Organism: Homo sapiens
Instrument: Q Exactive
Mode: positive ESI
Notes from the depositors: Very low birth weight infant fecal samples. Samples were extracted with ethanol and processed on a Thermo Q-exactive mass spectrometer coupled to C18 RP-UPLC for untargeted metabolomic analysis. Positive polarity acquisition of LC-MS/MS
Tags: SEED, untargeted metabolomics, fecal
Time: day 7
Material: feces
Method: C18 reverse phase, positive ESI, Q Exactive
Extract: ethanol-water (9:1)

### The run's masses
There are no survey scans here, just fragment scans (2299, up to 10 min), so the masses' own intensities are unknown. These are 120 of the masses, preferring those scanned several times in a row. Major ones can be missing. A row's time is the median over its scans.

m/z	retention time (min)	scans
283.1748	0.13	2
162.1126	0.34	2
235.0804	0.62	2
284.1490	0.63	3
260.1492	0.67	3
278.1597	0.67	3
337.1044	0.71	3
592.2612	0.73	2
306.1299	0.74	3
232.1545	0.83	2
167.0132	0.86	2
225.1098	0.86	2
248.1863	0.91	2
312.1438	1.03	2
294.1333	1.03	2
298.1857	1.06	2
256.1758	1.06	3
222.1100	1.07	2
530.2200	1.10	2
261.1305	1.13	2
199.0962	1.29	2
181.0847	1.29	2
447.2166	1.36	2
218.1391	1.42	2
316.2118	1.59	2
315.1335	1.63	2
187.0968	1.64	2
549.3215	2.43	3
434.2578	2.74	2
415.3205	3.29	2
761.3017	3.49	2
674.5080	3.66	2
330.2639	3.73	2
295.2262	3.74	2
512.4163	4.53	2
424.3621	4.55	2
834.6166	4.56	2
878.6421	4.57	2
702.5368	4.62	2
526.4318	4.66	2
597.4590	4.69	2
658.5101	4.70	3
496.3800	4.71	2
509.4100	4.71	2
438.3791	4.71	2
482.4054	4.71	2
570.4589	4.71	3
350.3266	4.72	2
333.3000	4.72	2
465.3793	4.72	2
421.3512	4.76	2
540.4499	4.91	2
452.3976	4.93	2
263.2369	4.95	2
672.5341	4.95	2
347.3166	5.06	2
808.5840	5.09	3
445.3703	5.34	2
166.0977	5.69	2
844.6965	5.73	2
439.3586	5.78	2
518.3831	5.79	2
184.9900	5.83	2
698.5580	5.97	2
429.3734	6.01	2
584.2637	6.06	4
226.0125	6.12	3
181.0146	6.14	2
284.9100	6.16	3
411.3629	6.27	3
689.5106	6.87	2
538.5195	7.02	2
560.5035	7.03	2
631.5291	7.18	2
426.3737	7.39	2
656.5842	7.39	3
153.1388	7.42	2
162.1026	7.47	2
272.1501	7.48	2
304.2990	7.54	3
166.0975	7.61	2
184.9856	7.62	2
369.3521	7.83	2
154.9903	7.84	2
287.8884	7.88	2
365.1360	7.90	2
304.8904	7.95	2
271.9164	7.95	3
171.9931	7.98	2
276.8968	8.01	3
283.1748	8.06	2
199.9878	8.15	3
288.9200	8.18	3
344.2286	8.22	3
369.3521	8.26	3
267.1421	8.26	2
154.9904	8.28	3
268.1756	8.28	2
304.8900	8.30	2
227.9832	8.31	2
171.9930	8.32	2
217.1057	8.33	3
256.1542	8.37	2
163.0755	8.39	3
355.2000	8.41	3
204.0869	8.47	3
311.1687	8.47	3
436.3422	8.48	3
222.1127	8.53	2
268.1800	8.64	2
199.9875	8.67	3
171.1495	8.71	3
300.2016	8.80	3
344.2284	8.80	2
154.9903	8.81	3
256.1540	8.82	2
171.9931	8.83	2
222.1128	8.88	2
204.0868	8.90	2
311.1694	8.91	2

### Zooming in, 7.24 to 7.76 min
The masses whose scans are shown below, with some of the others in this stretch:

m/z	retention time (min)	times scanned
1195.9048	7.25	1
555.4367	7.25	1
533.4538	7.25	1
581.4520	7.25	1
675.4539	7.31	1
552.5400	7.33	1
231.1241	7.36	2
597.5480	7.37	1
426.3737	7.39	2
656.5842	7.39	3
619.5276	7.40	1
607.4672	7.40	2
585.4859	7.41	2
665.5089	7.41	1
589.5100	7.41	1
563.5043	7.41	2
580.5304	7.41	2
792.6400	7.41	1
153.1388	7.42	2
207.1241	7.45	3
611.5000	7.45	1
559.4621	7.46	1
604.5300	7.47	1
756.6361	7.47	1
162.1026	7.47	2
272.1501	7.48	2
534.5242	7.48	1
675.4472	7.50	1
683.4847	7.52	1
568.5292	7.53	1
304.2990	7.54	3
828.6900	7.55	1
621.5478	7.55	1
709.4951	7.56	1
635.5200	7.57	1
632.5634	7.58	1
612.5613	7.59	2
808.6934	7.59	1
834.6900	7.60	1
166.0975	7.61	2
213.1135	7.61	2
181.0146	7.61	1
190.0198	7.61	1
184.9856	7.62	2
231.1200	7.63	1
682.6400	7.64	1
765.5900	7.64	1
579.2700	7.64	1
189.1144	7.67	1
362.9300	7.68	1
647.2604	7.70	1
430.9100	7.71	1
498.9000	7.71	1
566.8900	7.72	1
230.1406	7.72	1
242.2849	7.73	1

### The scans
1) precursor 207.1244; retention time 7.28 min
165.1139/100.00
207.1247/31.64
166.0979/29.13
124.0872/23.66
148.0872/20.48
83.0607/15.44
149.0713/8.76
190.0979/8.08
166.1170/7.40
Likely formula C10H14N4O ([M+H]+, ion C10H15N4O+).
Assigned peaks:
207.1247 precursor
190.0979 C10H12N3O+ (loss of NH3)
166.0979 C8H12N3O+ (loss of C2H3N)
165.1139 C8H13N4+ (loss of C2H2O)
149.0713 C8H9N2O+ (loss of C2H6N2)
148.0872 C8H10N3+ (loss of C2H5NO)
124.0872 C6H10N3+ (loss of C4H5NO)
83.0607 C4H7N2+

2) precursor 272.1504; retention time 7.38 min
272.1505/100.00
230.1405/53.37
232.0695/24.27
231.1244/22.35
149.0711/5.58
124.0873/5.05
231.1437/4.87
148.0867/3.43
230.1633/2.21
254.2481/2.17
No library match. No confident formula. Neutral losses: C2H2O to 230.1405. Fragments with one fitting formula: 148.0867 C8H10N3+.

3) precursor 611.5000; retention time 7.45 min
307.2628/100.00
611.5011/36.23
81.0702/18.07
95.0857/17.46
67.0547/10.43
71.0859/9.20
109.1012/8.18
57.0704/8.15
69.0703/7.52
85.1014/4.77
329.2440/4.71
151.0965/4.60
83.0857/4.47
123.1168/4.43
Tentative composition C35H67N2O6+.
Assigned peaks:
611.5011 precursor
329.2440 C17H33N2O4+
307.2628 C20H35O2+
151.0965 C6H15O4+
123.1168 C9H15+
109.1012 C8H13+
95.0857 C7H11+
85.1014 C6H13+
83.0857 C6H11+
81.0702 C6H9+
71.0859 C5H11+
69.0703 C5H9+
67.0547 C5H7+
57.0704 C4H9+

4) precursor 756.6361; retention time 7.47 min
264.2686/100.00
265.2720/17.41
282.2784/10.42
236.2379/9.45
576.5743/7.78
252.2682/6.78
Lipid: HexCer 18:1;O2/20:0 (C44H85NO8, [M+H]+).
Assigned peaks:
576.5743 C38H74NO2+
282.2784 C18H36NO+
264.2686 C18H34N+
252.2682 C17H34N+
236.2379 C16H30N+

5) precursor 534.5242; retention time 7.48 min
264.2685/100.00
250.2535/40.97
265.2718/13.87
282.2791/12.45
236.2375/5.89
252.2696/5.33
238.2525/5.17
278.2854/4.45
Level 3: Cer 35:1;O2 | C35H69NO3 | [M+H-H2O]+. Sum composition; the individual chains are not resolved.
Assigned peaks:
282.2791 C18H36NO+
278.2854 C19H36N+
264.2685 C18H34N+
252.2696 C17H34N+
250.2535 C17H32N+
238.2525 C16H32N+
236.2375 C16H30N+

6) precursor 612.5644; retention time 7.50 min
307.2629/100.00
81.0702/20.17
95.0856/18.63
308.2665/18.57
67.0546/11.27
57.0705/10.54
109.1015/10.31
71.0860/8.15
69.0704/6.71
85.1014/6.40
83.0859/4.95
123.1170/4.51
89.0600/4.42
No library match. No confident formula. Fragments with one fitting formula: 109.1015 C8H13+, 95.0856 C7H11+, 85.1014 C6H13+, 81.0702 C6H9+, 71.0860 C5H11+, 69.0704 C5H9+, 67.0546 C5H7+, 57.0705 C4H9+.

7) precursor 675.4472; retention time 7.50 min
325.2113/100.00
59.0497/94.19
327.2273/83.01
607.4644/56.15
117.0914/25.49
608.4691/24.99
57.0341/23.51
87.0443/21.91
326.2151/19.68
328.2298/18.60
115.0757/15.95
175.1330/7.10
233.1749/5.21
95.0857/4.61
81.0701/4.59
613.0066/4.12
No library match. No confident formula. Fragments with one fitting formula: 117.0914 C6H13O2+, 115.0757 C6H11O2+, 87.0443 C4H7O2+, 59.0497 C3H7O+, 57.0341 C3H5O+.

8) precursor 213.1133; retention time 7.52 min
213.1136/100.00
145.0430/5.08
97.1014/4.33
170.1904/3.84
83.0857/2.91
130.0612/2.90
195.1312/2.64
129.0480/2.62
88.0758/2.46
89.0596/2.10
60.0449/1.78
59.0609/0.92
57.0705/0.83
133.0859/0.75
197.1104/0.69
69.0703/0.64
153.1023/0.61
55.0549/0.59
Tentative composition C12H13N4+. Another ion of the same compound would help confirm this.

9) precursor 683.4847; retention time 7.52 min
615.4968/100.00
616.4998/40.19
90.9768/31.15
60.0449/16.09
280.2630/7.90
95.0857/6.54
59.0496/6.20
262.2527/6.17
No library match. No confident formula. Fragments with one fitting formula: 95.0857 C7H11+, 60.0449 C2H6NO+, 59.0496 C3H7O+.

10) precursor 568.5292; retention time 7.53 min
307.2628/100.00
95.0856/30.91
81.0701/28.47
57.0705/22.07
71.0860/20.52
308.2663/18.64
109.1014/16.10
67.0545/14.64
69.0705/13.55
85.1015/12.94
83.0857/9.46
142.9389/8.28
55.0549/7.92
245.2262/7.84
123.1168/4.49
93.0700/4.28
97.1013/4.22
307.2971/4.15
Tentative composition C35H70NO4+.
Assigned peaks:
307.2628 C20H35O2+
245.2262 C18H29+
123.1168 C9H15+
109.1014 C8H13+
97.1013 C7H13+
95.0856 C7H11+
93.0700 C7H9+
85.1015 C6H13+
83.0857 C6H11+
81.0701 C6H9+
71.0860 C5H11+
69.0705 C5H9+
67.0545 C5H7+
57.0705 C4H9+
55.0549 C4H7+

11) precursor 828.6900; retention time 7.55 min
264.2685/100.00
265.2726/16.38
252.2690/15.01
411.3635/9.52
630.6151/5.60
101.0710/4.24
Lipid HexCer 42:1;O3 (C48H93NO9, [M+H]+); chains and positions are not fixed.
Assigned peaks:
411.3635 C29H47O+
264.2685 C18H34N+
252.2690 C17H34N+

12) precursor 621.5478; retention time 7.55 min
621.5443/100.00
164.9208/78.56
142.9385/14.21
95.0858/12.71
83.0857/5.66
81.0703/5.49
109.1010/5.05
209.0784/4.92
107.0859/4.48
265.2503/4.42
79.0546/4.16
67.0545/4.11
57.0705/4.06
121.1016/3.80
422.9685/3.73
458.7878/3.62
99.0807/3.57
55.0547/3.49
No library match. No confident formula. Fragments with one fitting formula: 109.1010 C8H13+, 107.0859 C8H11+, 95.0858 C7H11+, 83.0857 C6H11+, 81.0703 C6H9+, 79.0546 C6H7+, 67.0545 C5H7+, 57.0705 C4H9+.

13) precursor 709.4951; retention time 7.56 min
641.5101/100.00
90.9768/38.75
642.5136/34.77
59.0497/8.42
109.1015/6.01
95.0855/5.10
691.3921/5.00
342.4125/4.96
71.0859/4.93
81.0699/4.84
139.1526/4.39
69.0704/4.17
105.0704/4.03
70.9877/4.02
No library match. No confident formula. Fragments with one fitting formula: 109.1015 C8H13+, 95.0855 C7H11+, 59.0497 C3H7O+.

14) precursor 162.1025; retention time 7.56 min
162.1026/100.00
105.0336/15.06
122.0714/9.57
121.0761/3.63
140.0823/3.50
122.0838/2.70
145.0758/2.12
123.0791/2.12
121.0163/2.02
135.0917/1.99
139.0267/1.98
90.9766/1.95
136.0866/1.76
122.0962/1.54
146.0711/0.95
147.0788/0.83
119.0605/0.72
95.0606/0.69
Likely formula C9H11N3 ([M+H]+, ion C9H12N3+).
Assigned peaks:
162.1026 precursor
146.0711 C8H8N3+ (loss of CH4)
145.0758 C9H9N2+ (loss of NH3)
136.0866 C7H10N3+ (loss of C2H2)
135.0917 C8H11N2+ (loss of HCN)
123.0791 C6H9N3+•
122.0962 C8H12N+ (loss of CN2)
122.0838 C7H10N2+•
122.0714 C6H8N3+ (loss of C3H4)
121.0761 C7H9N2+ (loss of C2H3N)
119.0605 C7H7N2+ (loss of C2H5N)
95.0606 C5H7N2+ (loss of C4H5N)

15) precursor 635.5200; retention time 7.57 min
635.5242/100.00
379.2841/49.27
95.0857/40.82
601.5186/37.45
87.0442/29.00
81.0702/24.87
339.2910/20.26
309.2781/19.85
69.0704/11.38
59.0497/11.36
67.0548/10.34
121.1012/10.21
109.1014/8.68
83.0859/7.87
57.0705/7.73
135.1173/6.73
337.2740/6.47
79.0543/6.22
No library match. No confident formula. Fragments with one fitting formula: 135.1173 C10H15+, 121.1012 C9H13+, 109.1014 C8H13+, 95.0857 C7H11+, 87.0442 C4H7O2+, 83.0859 C6H11+, 81.0702 C6H9+, 79.0543 C6H7+, 69.0704 C5H9+, 67.0548 C5H7+, 59.0497 C3H7O+, 57.0705 C4H9+.

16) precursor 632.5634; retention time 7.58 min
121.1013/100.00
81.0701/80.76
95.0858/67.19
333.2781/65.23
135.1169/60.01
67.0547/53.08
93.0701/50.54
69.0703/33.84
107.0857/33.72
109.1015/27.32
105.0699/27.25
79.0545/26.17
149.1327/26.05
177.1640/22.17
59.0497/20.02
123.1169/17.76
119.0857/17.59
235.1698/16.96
Likely formula C40H70O4 ([M+NH4]+, ion C40H74NO4+).
Assigned peaks:
333.2781 C22H37O2+
235.1698 C15H23O2+
177.1640 C13H21+
149.1327 C11H17+
135.1169 C10H15+
123.1169 C9H15+
121.1013 C9H13+
119.0857 C9H11+
109.1015 C8H13+
107.0857 C8H11+
105.0699 C8H9+
95.0858 C7H11+
93.0701 C7H9+
81.0701 C6H9+
79.0545 C6H7+
69.0703 C5H9+
67.0547 C5H7+
59.0497 C3H7O+
Possible structures for C40H70O4 [M+NH4]+ (probability):
3-octadeca-9,12-dienoyloxybutyl octadeca-9,12-dienoate, CCCCCC=CCC=CCCCCCCCC(=O)OCCC(C)OC(=O)CCCCCCCC=CCC=CCCCCC: 4%
CCCCCC=CCC=CCCCCCCCC(=O)OCC(CC)OC(=O)CCCCCCCC=CCC=CCCCCC: 4%
CCCCCC=CCC=CCCCCCCCC(=O)OC(C)C(C)OC(=O)CCCCCCCC=CCC=CCCCCC: 3%
something else: 89%

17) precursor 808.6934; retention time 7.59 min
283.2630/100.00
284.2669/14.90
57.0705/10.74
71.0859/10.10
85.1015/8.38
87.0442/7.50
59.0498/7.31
Tentative composition C45H94NO10+.
Assigned peaks:
283.2630 C18H35O2+
87.0442 C4H7O2+
85.1015 C6H13+
71.0859 C5H11+
59.0498 C3H7O+
57.0705 C4H9+
Possible structures for C45H90O10 [M+NH4]+ (probability):
CCCCCCCCCCCCCCCC(=O)OCCOCCOCCOCCOCCOCCOCCOCCOCCCCCCCCCCCCC: 48%
something else: 52%

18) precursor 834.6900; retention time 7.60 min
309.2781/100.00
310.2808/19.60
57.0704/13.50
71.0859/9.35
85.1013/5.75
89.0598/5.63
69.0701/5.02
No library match. No confident formula. Fragments with one fitting formula: 89.0598 C4H9O2+, 85.1013 C6H13+, 71.0859 C5H11+, 69.0701 C5H9+, 57.0704 C4H9+.

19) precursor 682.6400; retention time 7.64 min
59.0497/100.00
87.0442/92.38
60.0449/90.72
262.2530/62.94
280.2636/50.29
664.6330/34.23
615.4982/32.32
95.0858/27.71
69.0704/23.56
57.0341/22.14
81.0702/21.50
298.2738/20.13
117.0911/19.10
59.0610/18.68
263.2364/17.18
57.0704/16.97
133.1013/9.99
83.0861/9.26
Likely formula C42H83NO5 ([M+H]+, ion C42H84NO5+).
Assigned peaks:
298.2738 C18H36NO2+
280.2636 C18H34NO+
263.2364 C18H31O+
262.2530 C18H32N+
133.1013 C10H13+
117.0911 C6H13O2+
95.0858 C7H11+
87.0442 C4H7O2+
83.0861 C6H11+
81.0702 C6H9+
69.0704 C5H9+
60.0449 C2H6NO+
59.0497 C3H7O+
57.0704 C4H9+
57.0341 C3H5O+

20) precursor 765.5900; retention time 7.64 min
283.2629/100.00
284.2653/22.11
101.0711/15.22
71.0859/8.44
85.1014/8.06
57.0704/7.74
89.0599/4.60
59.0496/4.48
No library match. No confident formula. Fragments with one fitting formula: 101.0711 C4H9N2O+, 85.1014 C6H13+, 71.0859 C5H11+, 57.0704 C4H9+.

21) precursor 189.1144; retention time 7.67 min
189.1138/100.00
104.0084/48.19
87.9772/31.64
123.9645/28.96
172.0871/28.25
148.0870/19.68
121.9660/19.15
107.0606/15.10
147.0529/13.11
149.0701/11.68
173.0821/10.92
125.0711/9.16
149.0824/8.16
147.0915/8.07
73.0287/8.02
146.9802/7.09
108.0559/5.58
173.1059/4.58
The ion is C10H13N4+. This scan alone may not settle the call.

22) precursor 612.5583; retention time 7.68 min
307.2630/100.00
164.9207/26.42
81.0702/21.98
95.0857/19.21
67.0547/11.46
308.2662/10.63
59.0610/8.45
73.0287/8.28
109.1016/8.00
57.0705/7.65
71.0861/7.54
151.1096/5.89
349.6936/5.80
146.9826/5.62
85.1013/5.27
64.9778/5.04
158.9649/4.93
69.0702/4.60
Tentative composition C37H74NO5+.
Assigned peaks:
307.2630 C20H35O2+
109.1016 C8H13+
95.0857 C7H11+
85.1013 C6H13+
81.0702 C6H9+
73.0287 C3H5O2+
71.0861 C5H11+
69.0702 C5H9+
67.0547 C5H7+
57.0705 C4H9+

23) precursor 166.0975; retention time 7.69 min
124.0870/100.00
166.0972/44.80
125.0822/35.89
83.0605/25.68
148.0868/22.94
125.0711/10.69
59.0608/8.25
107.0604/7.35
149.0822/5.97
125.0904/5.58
Likely formula C8H11N3O ([M+H]+, ion C8H12N3O+).
Assigned peaks:
166.0972 precursor
148.0868 C8H10N3+ (loss of H2O)
125.0711 C6H9N2O+ (loss of C2H3N)
124.0870 C6H10N3+ (loss of C2H2O)
107.0604 C6H7N2+ (loss of C2H5NO)
83.0605 C4H7N2+ (loss of C4H5NO)
59.0608 C2H7N2+
Possible structures for C8H11N3O [M+H]+ (probability):
N-(2,5-dimethylpyrimidin-4-yl)acetamide, CC(=O)Nc1nc(C)ncc1C (in silico): 9%
CC(=O)Nc1cnc(C)nc1C (in silico): 4%
CC(=O)Nc1nc(C)cnc1C (in silico): 4%
something else: 83%

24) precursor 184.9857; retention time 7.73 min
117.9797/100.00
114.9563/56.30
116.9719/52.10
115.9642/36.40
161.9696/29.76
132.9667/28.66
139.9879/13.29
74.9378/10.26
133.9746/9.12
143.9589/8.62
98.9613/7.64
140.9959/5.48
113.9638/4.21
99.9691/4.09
Likely inorganic or metal-containing ion.

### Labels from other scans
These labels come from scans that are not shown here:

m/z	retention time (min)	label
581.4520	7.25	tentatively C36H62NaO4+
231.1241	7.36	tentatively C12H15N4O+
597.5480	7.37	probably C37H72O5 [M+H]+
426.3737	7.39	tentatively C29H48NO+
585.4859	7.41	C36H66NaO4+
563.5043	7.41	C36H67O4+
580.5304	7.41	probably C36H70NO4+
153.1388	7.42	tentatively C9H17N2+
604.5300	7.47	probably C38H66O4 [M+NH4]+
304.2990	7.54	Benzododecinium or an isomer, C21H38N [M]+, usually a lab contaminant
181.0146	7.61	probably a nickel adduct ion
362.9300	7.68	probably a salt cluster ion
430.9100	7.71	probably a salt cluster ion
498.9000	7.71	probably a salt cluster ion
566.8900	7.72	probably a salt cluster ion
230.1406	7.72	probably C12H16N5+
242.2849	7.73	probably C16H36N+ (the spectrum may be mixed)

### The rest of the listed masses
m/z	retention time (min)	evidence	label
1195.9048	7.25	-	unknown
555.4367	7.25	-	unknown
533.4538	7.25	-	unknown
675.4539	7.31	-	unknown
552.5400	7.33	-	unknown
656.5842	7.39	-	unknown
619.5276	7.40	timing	probably [M+Na]+ of the molecule that gives 597.5480 (C37H72O5)
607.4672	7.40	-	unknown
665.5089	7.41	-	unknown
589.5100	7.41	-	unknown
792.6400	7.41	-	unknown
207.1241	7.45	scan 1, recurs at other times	probably C10H14N4O [M+H]+ (perhaps background, or a peak's tail)
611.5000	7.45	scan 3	tentatively C35H67N2O6+
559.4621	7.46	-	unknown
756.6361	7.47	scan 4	HexCer 18:1;O2/20:0, C44H85NO8 [M+H]+
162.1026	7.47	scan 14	probably C9H11N3 [M+H]+
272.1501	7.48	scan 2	unknown
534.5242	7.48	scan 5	Cer 35:1;O2, C35H69NO3 [M+H-H2O]+
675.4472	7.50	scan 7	unknown
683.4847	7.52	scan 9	unknown
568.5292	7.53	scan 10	tentatively C35H70NO4+
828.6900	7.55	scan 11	HexCer 42:1;O3, C48H93NO9 [M+H]+
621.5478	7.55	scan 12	unknown
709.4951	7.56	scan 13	unknown
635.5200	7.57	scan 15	unknown
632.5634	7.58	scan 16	probably C40H70O4 [M+NH4]+
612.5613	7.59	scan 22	tentatively C37H74NO5+
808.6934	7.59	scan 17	tentatively C45H94NO10+
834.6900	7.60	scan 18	unknown
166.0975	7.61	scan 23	probably C8H11N3O [M+H]+
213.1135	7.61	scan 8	tentatively C12H13N4+
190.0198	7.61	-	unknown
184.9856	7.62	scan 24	probably an inorganic or metal-containing ion
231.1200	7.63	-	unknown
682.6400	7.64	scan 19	probably C42H83NO5 [M+H]+
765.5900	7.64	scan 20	unknown
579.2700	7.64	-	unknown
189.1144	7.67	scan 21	probably C10H13N4+
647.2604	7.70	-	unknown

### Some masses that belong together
- At 7.37 min, 2 masses probably come from one molecule, C37H72O5: 597.5480 [M+H]+ and 619.5276 [M+Na]+.